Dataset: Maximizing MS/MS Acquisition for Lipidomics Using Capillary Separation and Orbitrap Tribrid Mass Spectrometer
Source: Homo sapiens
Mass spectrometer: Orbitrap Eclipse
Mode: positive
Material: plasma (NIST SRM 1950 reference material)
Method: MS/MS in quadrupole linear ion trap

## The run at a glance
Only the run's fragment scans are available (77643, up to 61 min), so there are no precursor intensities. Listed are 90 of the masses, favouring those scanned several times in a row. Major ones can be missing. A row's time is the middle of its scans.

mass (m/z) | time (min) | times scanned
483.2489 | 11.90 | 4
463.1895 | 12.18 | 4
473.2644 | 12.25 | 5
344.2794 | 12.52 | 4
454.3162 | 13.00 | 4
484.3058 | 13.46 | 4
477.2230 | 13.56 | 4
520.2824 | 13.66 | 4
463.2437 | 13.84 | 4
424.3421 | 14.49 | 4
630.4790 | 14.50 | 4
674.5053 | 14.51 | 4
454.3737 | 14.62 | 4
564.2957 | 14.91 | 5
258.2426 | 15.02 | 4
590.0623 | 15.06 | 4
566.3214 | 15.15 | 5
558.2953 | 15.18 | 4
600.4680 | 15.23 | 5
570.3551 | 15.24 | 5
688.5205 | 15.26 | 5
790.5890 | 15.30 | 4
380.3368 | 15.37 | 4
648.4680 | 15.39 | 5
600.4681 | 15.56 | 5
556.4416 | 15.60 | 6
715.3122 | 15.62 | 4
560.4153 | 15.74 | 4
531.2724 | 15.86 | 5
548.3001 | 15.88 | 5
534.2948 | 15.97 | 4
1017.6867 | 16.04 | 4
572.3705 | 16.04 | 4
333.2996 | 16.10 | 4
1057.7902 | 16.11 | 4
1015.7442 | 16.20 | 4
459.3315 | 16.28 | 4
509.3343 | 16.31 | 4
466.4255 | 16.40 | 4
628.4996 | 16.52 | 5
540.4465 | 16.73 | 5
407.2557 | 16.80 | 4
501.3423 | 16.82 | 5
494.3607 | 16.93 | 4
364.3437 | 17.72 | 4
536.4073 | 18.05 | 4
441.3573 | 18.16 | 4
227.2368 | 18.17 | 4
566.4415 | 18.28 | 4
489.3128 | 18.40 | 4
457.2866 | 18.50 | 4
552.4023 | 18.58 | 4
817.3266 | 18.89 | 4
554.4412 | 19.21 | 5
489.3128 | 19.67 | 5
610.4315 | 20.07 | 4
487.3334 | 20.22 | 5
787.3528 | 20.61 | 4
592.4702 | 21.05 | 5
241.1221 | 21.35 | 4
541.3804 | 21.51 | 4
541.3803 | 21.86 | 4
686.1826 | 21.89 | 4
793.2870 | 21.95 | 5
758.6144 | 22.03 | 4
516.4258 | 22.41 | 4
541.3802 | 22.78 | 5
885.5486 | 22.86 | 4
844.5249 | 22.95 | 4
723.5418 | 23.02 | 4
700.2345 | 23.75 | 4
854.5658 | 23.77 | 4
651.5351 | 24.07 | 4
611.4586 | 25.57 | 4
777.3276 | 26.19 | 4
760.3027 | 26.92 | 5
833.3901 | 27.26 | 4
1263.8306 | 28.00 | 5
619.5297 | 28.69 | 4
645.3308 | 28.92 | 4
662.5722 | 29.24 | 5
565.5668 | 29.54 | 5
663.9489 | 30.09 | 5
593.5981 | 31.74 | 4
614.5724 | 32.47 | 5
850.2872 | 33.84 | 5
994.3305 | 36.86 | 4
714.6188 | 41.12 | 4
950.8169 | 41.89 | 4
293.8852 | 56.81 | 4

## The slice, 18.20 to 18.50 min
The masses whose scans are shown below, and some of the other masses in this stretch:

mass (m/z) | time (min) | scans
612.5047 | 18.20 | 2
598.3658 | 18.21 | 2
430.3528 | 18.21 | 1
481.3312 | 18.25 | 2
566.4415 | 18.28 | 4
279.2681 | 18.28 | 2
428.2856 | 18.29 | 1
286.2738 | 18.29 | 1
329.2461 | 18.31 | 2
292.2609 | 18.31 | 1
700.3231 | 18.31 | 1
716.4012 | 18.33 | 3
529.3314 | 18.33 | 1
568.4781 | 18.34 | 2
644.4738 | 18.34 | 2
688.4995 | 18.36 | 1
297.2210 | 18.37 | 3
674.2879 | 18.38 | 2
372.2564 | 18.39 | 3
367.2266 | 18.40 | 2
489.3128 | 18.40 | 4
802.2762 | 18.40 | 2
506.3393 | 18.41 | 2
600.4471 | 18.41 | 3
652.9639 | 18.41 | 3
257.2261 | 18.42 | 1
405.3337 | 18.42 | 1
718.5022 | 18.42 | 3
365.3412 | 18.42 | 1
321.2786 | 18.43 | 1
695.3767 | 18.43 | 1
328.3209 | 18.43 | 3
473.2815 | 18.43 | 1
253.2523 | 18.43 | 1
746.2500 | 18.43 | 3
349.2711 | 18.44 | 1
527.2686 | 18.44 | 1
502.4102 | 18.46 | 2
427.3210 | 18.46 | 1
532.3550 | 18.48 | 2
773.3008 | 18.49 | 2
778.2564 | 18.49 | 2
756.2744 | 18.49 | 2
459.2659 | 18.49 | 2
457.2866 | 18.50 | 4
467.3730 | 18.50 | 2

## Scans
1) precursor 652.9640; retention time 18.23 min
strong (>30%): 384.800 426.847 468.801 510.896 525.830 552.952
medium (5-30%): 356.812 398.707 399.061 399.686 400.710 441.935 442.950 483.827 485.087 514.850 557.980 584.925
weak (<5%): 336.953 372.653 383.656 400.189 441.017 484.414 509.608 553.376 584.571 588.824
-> Reads as inorganic or metal-containing ion. (p = 0.65)

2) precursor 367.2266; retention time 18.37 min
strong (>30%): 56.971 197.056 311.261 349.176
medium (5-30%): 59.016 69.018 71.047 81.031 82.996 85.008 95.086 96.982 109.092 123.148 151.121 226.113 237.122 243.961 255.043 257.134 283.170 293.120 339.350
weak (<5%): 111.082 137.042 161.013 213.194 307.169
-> Best ion formula, uncertain: C24H31O3+. Much of the strong signal is not assigned to this ion.

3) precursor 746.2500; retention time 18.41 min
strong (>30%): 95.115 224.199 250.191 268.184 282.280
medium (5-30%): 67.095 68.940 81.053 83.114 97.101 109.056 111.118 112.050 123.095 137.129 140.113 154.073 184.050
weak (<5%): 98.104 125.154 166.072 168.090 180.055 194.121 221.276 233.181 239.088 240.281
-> No formula scored well. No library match.

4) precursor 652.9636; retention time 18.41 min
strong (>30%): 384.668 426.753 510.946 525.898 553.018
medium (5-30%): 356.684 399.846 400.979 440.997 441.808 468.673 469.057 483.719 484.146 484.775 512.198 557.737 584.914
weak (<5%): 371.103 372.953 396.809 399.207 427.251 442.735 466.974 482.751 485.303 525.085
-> Reads as inorganic or metal-containing ion. (p = 0.65)

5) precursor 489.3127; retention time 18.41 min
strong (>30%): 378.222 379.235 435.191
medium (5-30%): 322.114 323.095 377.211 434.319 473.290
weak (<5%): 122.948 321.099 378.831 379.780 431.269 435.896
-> Composition C29H46O4P+; not identified further. A better scan would help confirm this. Much of the strong signal is not assigned to this ion.

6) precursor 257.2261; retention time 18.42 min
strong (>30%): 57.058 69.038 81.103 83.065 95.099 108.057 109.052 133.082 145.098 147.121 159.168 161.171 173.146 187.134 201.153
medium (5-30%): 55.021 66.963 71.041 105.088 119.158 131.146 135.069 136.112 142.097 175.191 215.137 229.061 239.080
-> No formula scored well. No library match.

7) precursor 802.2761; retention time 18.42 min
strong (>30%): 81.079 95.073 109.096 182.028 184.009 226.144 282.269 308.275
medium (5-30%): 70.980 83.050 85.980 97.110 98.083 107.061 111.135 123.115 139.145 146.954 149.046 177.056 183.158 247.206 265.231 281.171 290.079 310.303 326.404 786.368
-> Best ion formula, uncertain: C35H48NO20+. Much of the strong signal is not assigned to this ion.

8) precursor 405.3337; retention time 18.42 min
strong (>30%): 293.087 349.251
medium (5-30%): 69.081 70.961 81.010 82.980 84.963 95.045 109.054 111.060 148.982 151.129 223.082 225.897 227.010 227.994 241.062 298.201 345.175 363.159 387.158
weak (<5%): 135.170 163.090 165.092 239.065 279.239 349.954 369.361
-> Best ion formula, uncertain: C24H46NaO3+. This ion alone may not settle the call.

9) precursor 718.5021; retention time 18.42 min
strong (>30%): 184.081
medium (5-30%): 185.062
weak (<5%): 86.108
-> Ion C38H73NO9P+, likely [M+H-H2O]+ of C38H74NO10P; structure open. A better scan would help confirm this. (p = 0.70).
Peaks:
- 184.081 C5H14NO6+

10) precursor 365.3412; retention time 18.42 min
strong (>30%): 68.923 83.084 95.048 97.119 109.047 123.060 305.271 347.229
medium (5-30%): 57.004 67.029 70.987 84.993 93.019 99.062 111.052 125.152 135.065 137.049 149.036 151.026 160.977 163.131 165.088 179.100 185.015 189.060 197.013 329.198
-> Best ion formula, uncertain: C24H45O2+.

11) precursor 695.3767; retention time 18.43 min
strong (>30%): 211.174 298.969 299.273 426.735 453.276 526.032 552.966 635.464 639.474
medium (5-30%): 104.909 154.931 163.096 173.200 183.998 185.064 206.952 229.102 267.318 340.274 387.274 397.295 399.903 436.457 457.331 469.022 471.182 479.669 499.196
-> No formula scored well. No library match.

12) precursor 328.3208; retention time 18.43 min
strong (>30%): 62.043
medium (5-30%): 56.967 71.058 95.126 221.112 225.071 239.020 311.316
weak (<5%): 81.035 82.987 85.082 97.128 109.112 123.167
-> Best ion formula, uncertain: C20H42NO2+. Much of the strong signal is not assigned to this ion.

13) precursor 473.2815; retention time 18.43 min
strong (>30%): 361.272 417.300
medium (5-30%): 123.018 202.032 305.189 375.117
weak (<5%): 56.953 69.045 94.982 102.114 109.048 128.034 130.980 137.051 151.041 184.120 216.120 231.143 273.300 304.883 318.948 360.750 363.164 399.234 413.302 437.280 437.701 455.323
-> Ranked ion formulas (unconfirmed): C28H42O4P+, score 0.27. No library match.

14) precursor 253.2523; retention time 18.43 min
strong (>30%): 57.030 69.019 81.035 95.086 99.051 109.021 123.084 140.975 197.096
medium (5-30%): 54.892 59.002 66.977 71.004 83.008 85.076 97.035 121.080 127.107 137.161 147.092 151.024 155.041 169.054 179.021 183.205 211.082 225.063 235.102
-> No formula scored well. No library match.

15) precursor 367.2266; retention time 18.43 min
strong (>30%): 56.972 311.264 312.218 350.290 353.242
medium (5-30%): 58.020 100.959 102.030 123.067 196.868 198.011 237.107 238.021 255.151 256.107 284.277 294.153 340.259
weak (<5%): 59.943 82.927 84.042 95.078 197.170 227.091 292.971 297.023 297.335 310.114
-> Composition C24H31O3+; not identified further. A better scan would help confirm this. Much of the strong signal is not assigned to this ion.

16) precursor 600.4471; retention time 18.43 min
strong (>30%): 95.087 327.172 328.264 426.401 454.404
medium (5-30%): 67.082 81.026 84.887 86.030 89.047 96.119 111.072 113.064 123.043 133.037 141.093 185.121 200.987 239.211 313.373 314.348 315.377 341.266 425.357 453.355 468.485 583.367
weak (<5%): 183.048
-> Best ion formula, uncertain: C33H62NO8+.

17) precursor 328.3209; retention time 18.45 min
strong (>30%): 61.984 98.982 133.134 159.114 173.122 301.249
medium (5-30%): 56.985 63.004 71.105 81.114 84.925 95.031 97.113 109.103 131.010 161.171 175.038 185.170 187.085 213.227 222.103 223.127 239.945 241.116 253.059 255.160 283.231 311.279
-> Best ion formula, uncertain: C20H42NO2+. Much of the strong signal is not assigned to this ion.

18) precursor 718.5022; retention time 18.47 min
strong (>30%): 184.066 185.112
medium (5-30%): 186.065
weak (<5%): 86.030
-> Best ion formula, uncertain: C38H73NO9P+. A better scan would help confirm this.

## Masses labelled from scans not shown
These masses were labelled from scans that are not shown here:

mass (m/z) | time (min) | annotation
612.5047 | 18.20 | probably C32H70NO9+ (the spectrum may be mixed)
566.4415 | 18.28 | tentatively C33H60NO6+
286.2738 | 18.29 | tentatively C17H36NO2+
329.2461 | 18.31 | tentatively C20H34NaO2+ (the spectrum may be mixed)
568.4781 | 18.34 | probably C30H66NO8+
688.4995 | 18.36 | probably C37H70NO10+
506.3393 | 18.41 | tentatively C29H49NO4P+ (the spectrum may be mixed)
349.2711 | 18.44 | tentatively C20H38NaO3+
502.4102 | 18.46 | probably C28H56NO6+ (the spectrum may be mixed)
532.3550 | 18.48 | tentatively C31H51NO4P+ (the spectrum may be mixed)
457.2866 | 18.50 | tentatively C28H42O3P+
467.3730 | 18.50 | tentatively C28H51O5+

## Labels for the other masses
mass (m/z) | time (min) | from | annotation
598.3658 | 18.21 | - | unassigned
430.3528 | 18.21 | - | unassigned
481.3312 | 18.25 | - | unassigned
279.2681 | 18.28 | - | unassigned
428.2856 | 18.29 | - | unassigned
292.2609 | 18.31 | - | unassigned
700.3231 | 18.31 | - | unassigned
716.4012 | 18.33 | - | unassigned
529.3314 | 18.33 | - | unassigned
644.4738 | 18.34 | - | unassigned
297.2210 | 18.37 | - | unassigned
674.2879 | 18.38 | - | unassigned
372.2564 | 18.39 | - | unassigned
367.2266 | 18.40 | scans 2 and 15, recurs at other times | tentatively C24H31O3+ (the spectrum may be mixed) (perhaps background, or a peak's tail)
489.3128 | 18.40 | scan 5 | probably C29H46O4P+ (the spectrum may be mixed)
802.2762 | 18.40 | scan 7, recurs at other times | tentatively C35H48NO20+ (the spectrum may be mixed) (perhaps background, or a peak's tail)
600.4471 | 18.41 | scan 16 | tentatively C33H62NO8+
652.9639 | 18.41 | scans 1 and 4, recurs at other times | probably an inorganic or metal-containing ion (perhaps background, or a peak's tail)
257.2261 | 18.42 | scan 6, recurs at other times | unassigned (perhaps background, or a peak's tail)
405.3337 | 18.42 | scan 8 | tentatively C24H46NaO3+
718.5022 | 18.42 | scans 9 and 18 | probably C38H74NO10P [M+H-H2O]+
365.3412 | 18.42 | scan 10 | tentatively C24H45O2+
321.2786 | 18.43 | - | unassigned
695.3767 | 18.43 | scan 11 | unassigned
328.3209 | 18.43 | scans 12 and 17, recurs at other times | tentatively C20H42NO2+ (the spectrum may be mixed) (perhaps background, or a peak's tail)
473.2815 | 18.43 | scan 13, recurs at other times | unassigned (perhaps background, or a peak's tail)
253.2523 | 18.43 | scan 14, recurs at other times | unassigned (perhaps background, or a peak's tail)
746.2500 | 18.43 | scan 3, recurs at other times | unassigned (perhaps background, or a peak's tail)
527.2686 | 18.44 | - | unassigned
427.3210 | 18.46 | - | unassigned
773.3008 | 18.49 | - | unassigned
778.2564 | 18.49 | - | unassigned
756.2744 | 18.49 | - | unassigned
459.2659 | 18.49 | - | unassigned